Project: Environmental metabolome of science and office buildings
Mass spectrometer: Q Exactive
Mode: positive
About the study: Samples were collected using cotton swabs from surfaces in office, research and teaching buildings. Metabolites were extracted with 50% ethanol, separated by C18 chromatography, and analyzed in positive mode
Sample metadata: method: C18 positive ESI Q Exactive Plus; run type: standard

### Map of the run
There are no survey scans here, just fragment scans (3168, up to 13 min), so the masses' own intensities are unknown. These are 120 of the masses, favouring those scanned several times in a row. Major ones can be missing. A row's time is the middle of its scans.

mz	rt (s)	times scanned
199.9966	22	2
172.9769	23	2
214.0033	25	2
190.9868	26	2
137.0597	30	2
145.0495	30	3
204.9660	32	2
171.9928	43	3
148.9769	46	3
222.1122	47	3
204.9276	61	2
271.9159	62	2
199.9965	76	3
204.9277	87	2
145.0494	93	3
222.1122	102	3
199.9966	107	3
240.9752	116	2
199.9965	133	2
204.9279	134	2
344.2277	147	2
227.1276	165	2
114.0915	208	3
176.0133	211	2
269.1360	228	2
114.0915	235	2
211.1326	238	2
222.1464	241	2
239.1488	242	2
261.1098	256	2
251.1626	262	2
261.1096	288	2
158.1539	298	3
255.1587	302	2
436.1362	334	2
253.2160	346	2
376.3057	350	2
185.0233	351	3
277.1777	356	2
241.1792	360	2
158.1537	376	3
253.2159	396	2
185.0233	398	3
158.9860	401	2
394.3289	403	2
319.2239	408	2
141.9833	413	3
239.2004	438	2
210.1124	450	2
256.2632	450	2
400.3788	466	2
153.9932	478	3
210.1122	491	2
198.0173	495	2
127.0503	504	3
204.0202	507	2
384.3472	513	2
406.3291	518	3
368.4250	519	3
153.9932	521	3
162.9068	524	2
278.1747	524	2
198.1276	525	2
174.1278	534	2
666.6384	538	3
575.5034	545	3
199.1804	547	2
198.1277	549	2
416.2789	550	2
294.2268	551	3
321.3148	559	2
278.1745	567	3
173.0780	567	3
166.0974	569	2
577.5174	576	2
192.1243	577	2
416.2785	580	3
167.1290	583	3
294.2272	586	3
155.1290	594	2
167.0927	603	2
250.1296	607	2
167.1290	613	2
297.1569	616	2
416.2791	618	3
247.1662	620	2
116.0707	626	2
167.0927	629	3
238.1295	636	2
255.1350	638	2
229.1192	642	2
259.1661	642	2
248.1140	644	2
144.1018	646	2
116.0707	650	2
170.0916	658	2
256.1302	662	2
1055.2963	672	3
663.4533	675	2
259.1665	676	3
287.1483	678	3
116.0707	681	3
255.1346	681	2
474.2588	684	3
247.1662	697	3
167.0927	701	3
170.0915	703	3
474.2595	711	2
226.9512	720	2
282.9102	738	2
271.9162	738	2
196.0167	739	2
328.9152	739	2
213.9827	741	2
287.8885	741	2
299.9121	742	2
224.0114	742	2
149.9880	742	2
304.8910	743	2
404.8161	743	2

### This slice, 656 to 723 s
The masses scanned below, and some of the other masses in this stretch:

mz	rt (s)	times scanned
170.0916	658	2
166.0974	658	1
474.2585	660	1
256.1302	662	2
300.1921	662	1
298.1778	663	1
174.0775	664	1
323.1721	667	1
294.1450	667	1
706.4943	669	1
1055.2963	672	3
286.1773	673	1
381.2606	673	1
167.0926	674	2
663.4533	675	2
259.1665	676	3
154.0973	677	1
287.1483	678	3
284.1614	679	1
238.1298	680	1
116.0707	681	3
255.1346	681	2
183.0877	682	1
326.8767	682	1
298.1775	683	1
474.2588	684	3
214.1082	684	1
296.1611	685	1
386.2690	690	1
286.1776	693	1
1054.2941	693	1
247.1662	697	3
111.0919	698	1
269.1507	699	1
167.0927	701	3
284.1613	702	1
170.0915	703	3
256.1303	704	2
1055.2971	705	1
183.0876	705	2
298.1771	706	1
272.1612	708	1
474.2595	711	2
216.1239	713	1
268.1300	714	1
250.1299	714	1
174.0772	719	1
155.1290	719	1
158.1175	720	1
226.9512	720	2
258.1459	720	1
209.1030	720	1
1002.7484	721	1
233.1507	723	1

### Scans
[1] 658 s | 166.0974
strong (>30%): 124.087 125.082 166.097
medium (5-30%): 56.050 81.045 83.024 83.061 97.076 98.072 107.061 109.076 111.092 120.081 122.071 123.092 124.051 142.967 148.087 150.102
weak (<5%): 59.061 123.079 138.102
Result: Ion C8H12N3O+, likely [M+H]+ of C8H11N3O; structure open. Confidence 0.86.
Peak formulas, by exact mass:
56.050 C3H6N+
59.061 C2H7N2+
81.045 C4H5N2+ (loss of C4H7NO)
83.024 C3H3N2O+ (loss of C5H9N)
83.061 C4H7N2+ (loss of C4H5NO)
97.076 C5H9N2+ (loss of C3H3NO)
98.072 C4H8N3+ (loss of C4H4O)
107.061 C6H7N2+ (loss of C2H5NO)
109.076 C6H9N2+ (loss of C2H3NO)
111.092 C6H11N2+ (loss of C2HNO)
122.071 C6H8N3+ (loss of C2H4O)
123.092 C7H11N2+ (loss of HNCO)
124.051 C5H6N3O+ (loss of C3H6)
124.087 C6H10N3+ (loss of C2H2O)
138.102 C7H12N3+ (loss of CO)
148.087 C8H10N3+ (loss of H2O)
166.097 precursor
Possible structures for C8H11N3O [M+H]+ (probability):
N-(2,5-dimethylpyrimidin-4-yl)acetamide, CC(=O)Nc1nc(C)ncc1C (in silico), p=0.09
CC(=O)Nc1cnc(C)nc1C (in silico), p=0.04
CC(=O)Nc1nc(C)cnc1C (in silico), p=0.04
none of these, p=0.83

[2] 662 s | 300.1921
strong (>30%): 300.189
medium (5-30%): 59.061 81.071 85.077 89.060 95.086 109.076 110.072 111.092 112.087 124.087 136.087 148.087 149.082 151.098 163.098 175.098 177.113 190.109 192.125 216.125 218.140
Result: Small ions: 149.082 C7H9N4+, 136.087 C7H10N3+, 124.087 C6H10N3+, 112.087 C5H10N3+, 111.092 C6H11N2+, 110.072 C5H8N3+, 109.076 C6H9N2+, 95.086 C7H11+, 89.060 C4H9O2+, 85.077 C4H9N2+, 81.071 C6H9+, 59.061 C2H7N2+. Often a marker: 110.072 (histidine immonium), 89.060 (polyethylene glycol unit); isomers are possible. Formula candidates: C14H26N3O4+ 0.47.

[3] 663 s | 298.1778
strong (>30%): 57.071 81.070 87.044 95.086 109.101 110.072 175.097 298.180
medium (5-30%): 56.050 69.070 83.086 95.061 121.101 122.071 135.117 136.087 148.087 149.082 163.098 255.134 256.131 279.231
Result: Mass differences fit C3H6 to 256.131. Small ions: 163.098 C8H11N4+, 148.087 C8H10N3+, 136.087 C7H10N3+, 135.117 C10H15+, 122.071 C6H8N3+, 121.101 C9H13+, 110.072 C5H8N3+, 109.101 C8H13+, 95.086 C7H11+, 95.061 C5H7N2+, 87.044 C4H7O2+, 83.086 C6H11+, 81.070 C6H9+, 69.070 C5H9+, 57.071 C4H9+, 56.050 C3H6N+. Often a marker: 110.072 (histidine immonium); isomers are possible.

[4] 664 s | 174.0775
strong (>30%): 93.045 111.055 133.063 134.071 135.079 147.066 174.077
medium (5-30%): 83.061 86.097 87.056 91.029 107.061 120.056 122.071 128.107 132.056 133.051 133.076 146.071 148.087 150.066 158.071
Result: Tentative composition C8H8N5+. The call may need more than this one scan. Confidence 0.81.
Peak formulas, by exact mass:
91.029 C5H3N2+ (loss of C3H5N3)
93.045 C5H5N2+ (loss of C3H3N3)
107.061 C6H7N2+ (loss of C2HN3)
120.056 C6H6N3+ (loss of C2H2N2)
132.056 C7H6N3+ (loss of CH2N2)
133.051 C6H5N4+ (loss of C2H3N)
133.063 C7H7N3+•
134.071 C7H8N3+ (loss of CN2)
147.066 C7H7N4+ (loss of HCN)
174.077 precursor

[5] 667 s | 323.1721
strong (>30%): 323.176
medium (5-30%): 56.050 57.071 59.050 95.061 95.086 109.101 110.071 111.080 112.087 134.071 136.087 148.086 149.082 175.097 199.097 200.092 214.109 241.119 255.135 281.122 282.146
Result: Formula candidates: C15H23N4O4+ 0.59. If right, neutral C15H22N4O4, [M+H]+. Under C15H23N4O4+: fragment formulas: 282.146 C13H20N3O4+, 255.135 C12H19N2O4+, 241.119 C11H17N2O4+, 214.109 C10H16NO4+, 200.092 C9H14NO4+, 199.097 C10H15O4+, 148.086 C8H10N3+, 136.087 C7H10N3+, 134.071 C7H8N3+, 112.087 C5H10N3+, 110.071 C5H8N3+, 109.101 C8H13+, 95.086 C7H11+, 95.061 C5H7N2+, 59.050 C3H7O+, 57.071 C4H9+, 56.050 C3H6N+.

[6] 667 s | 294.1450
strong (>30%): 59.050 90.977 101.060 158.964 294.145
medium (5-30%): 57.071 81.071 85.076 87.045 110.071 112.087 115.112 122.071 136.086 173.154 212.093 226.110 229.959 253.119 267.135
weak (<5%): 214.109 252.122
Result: Small ions: 173.154 C10H21O2+, 122.071 C6H8N3+, 112.087 C5H10N3+, 110.071 C5H8N3+, 101.060 C5H9O2+, 87.045 C4H7O2+, 85.076 C4H9N2+, 81.071 C6H9+, 59.050 C3H7O+, 57.071 C4H9+.

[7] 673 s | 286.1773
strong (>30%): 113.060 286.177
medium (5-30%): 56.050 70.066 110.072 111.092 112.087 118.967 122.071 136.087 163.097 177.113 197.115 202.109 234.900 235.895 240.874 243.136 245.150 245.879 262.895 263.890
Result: Small ions: 136.087 C7H10N3+, 122.071 C6H8N3+, 113.060 C6H9O2+, 112.087 C5H10N3+, 111.092 C6H11N2+, 70.066 C4H8N+, 56.050 C3H6N+.

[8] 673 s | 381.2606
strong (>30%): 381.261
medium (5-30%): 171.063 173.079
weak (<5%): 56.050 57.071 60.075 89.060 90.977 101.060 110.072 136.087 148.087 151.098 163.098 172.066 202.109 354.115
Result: Tentative composition C20H38NaO5+. Confidence 0.67.
Peak formulas, by exact mass:
101.060 C5H9O2+
171.063 C6H12NaO4+
173.079 C6H14NaO4+
381.261 precursor

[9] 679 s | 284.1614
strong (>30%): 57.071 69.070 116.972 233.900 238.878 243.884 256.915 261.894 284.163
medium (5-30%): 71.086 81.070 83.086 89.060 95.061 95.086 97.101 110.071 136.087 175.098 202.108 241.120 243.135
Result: Small ions: 136.087 C7H10N3+, 110.071 C5H8N3+, 97.101 C7H13+, 95.086 C7H11+, 95.061 C5H7N2+, 89.060 C4H9O2+, 83.086 C6H11+, 81.070 C6H9+, 71.086 C5H11+, 69.070 C5H9+, 57.071 C4H9+. Often a marker: 110.071 (histidine immonium), 89.060 (polyethylene glycol unit); isomers are possible.

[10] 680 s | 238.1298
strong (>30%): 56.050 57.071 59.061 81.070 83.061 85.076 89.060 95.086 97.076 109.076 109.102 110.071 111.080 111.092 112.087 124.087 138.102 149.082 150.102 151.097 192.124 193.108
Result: Tentative composition C10H16N5O2+. This ion alone may not settle the call. Confidence 0.85.
Peak formulas, by exact mass:
56.050 C3H6N+
57.071 C4H9+
59.061 C2H7N2+
81.070 C6H9+
83.061 C4H7N2+
85.076 C4H9N2+
95.086 C7H11+
97.076 C5H9N2+
109.076 C6H9N2+
110.071 C5H8N3+
111.080 C7H11O+
111.092 C6H11N2+
112.087 C5H10N3+
124.087 C6H10N3+
138.102 C7H12N3+
149.082 C7H9N4+ (loss of C3H7NO2)
150.102 C8H12N3+ (loss of C2H4N2O2)
151.097 C7H11N4+ (loss of C3H5NO2)
192.124 C9H14N5+ (loss of CH2O2)
193.108 C9H13N4O+ (loss of CH3NO)

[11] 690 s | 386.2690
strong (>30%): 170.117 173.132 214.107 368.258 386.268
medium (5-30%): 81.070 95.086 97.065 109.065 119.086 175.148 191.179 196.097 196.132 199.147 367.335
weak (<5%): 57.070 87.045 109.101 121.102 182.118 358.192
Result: Ion C24H36NO3+, likely [M+H]+ of C24H35NO3; structure open. Confidence 0.89.
Peak formulas, by exact mass:
57.070 C4H9+
81.070 C6H9+
87.045 C4H7O2+
95.086 C7H11+
97.065 C6H9O+
109.065 C7H9O+
109.101 C8H13+
119.086 C9H11+
121.102 C9H13+
170.117 C9H16NO2+
173.132 C13H17+
175.148 C13H19+
182.118 C10H16NO2+
191.179 C14H23+
196.097 C10H14NO3+
368.258 C24H34NO2+ (loss of H2O)
386.268 precursor

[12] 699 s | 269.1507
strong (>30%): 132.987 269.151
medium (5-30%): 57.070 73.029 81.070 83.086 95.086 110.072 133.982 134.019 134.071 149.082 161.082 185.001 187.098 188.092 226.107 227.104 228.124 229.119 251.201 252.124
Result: Mass differences fit NH3 to 252.124, C3H6 to 227.104. Small ions: 149.082 C7H9N4+, 134.071 C7H8N3+, 95.086 C7H11+, 83.086 C6H11+, 81.070 C6H9+, 73.029 C3H5O2+, 57.070 C4H9+.

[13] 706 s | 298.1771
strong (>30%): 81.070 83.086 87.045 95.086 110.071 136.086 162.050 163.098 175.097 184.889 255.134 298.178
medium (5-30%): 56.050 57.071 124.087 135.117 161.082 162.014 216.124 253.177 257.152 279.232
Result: Small ions: 135.117 C10H15+, 124.087 C6H10N3+, 110.071 C5H8N3+, 95.086 C7H11+, 87.045 C4H7O2+, 83.086 C6H11+, 81.070 C6H9+, 57.071 C4H9+, 56.050 C3H6N+. Often a marker: 110.071 (histidine immonium); isomers are possible.

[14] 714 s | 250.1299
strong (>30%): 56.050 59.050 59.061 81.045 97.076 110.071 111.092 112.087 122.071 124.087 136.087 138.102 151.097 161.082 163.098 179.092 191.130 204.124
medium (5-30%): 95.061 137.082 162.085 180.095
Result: Tentative composition C11H16N5O2+. Confidence 0.52.
Peak formulas, by exact mass:
56.050 C3H6N+
59.050 C3H7O+
59.061 C2H7N2+
81.045 C4H5N2+
95.061 C5H7N2+
97.076 C5H9N2+
110.071 C5H8N3+
111.092 C6H11N2+
112.087 C5H10N3+
122.071 C6H8N3+
124.087 C6H10N3+
136.087 C7H10N3+
137.082 C6H9N4+
138.102 C7H12N3+
151.097 C7H11N4+ (loss of C4H5NO2)
161.082 C8H9N4+ (loss of C3H7NO2)
163.098 C8H11N4+ (loss of C3H5NO2)
179.092 C8H11N4O+ (loss of C3H5NO)
191.130 C10H15N4+ (loss of CHNO2)
204.124 C10H14N5+ (loss of CH2O2)
Possible structures for C11H15N5O2 [M+H]+ (probability):
O=C(O)C(Cc1cnc[nH]1)NCCc1cnc[nH]1 (in silico), p=0.15
none of these, p=0.85

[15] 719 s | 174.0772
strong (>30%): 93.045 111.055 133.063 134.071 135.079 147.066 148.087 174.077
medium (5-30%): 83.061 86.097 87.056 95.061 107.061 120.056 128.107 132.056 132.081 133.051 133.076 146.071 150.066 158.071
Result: Tentative composition C8H8N5+. The call may need more than this one scan.

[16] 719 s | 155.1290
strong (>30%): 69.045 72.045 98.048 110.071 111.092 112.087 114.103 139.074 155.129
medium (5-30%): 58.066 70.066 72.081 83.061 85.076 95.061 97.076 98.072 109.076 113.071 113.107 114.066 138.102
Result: The ion is C7H15N4+. Confidence 0.98.
Peak formulas, by exact mass:
58.066 C3H8N+ (loss of C4H7N3)
69.045 C3H5N2+ (loss of C4H10N2)
70.066 C4H8N+ (loss of C3H7N3)
72.081 C4H10N+ (loss of C3H5N3)
83.061 C4H7N2+ (loss of C3H8N2)
85.076 C4H9N2+ (loss of C3H6N2)
95.061 C5H7N2+ (loss of C2H8N2)
97.076 C5H9N2+ (loss of C2H6N2)
98.072 C4H8N3+ (loss of C3H7N)
109.076 C6H9N2+ (loss of CH6N2)
110.071 C5H8N3+ (loss of C2H7N)
111.092 C6H11N2+ (loss of CH4N2)
112.087 C5H10N3+ (loss of C2H5N)
113.107 C6H13N2+ (loss of CH2N2)
114.103 C5H12N3+ (loss of C2H3N)
138.102 C7H12N3+ (loss of NH3)
155.129 precursor

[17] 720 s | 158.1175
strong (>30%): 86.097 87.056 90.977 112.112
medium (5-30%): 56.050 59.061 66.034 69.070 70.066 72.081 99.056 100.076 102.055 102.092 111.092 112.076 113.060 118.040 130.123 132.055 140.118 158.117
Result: Ion C8H16NO2+, likely [M+H]+ of C8H15NO2; structure open. Confidence 0.85. Class: Carboxylic acids and derivatives.
Peak formulas, by exact mass:
56.050 C3H6N+
66.034 C4H4N+
69.070 C5H9+ (loss of C3H7NO2)
70.066 C4H8N+ (loss of C4H8O2)
72.081 C4H10N+ (loss of C4H6O2)
86.097 C5H12N+ (loss of C3H4O2)
100.076 C5H10NO+ (loss of C3H6O)
102.055 C4H8NO2+ (loss of C4H8)
102.092 C5H12NO+ (loss of C3H4O)
112.076 C6H10NO+ (loss of C2H6O)
112.112 C7H14N+ (loss of CH2O2)
113.060 C6H9O2+ (loss of C2H7N)
130.123 C7H16NO+ (loss of CO)
158.117 precursor

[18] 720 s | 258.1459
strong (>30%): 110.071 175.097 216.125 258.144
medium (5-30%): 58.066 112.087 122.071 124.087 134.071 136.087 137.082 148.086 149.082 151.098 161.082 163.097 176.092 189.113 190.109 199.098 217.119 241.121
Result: Mass differences fit NH3 to 241.121. Small ions: 136.087 C7H10N3+, 124.087 C6H10N3+, 122.071 C6H8N3+, 112.087 C5H10N3+, 110.071 C5H8N3+, 58.066 C3H8N+. Often a marker: 110.071 (histidine immonium); isomers are possible. Formula candidates: C12H16N7+ 0.31.

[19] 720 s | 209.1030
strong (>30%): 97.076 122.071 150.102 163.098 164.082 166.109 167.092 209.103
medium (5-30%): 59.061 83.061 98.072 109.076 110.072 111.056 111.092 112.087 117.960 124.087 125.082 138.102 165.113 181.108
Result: Tentative composition C9H13N4O2+. Confidence 0.78.
Peak formulas, by exact mass:
59.061 C2H7N2+
83.061 C4H7N2+
97.076 C5H9N2+
98.072 C4H8N3+
109.076 C6H9N2+
110.072 C5H8N3+ (loss of C4H5NO2)
111.056 C5H7N2O+ (loss of C4H6N2O)
111.092 C6H11N2+ (loss of C3H2N2O2)
112.087 C5H10N3+ (loss of C4H3NO2)
122.071 C6H8N3+ (loss of C3H5NO2)
124.087 C6H10N3+ (loss of C3H3NO2)
125.082 C5H9N4+ (loss of C4H4O2)
138.102 C7H12N3+ (loss of C2HNO2)
150.102 C8H12N3+ (loss of CHNO2)
163.098 C8H11N4+ (loss of CH2O2)
164.082 C8H10N3O+ (loss of CH3NO)
165.113 C8H13N4+ (loss of CO2)
181.108 C8H13N4O+ (loss of CO)
209.103 precursor

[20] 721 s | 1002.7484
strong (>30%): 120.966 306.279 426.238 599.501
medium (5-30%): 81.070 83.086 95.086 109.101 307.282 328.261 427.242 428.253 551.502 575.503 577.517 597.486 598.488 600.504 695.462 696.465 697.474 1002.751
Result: Tentative composition C59H105NO9P+. This ion alone may not settle the call. Confidence 0.75.
Peak formulas, by exact mass:
81.070 C6H9+
83.086 C6H11+
95.086 C7H11+
109.101 C8H13+
306.279 C20H36NO+
575.503 C37H67O4+
597.486 C32H70O7P+
1002.751 precursor

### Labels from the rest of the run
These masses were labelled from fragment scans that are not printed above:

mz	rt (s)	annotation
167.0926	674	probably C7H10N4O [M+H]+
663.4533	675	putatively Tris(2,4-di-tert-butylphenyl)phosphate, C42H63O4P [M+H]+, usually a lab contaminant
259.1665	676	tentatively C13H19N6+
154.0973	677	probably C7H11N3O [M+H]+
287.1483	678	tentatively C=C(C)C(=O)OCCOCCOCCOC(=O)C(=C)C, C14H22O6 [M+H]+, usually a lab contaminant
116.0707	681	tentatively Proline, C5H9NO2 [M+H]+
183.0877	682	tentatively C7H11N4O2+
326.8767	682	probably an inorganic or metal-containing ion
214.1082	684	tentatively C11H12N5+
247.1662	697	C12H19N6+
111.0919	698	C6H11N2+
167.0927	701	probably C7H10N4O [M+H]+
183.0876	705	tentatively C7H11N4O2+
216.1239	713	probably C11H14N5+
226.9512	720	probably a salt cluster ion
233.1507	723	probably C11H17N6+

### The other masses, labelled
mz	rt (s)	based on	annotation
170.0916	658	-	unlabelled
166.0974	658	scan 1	probably C8H11N3O [M+H]+
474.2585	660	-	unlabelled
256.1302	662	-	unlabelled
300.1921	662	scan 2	unlabelled
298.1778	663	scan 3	unlabelled
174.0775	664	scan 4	tentatively C8H8N5+
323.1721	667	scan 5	unlabelled
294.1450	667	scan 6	unlabelled
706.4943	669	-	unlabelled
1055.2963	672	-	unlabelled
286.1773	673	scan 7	unlabelled
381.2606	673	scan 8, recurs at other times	tentatively C20H38NaO5+ (perhaps background, or a peak's tail)
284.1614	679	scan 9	unlabelled
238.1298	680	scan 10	tentatively C10H16N5O2+
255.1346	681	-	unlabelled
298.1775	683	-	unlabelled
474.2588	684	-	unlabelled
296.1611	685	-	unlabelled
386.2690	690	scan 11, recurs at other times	probably C24H35NO3 [M+H]+ (perhaps background, or a peak's tail)
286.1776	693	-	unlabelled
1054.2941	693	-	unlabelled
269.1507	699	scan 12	unlabelled
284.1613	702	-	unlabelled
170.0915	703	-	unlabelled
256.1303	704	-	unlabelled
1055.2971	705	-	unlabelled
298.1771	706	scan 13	unlabelled
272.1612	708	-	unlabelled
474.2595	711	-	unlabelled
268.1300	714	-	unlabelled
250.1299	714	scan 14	tentatively C11H16N5O2+
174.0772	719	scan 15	tentatively C8H8N5+
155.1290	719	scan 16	C7H15N4+
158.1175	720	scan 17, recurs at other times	probably C8H15NO2 [M+H]+ (perhaps background, or a peak's tail)
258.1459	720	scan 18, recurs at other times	unlabelled (perhaps background, or a peak's tail)
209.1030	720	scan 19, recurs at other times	tentatively C9H13N4O2+ (perhaps background, or a peak's tail)
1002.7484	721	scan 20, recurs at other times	tentatively C59H105NO9P+ (perhaps background, or a peak's tail)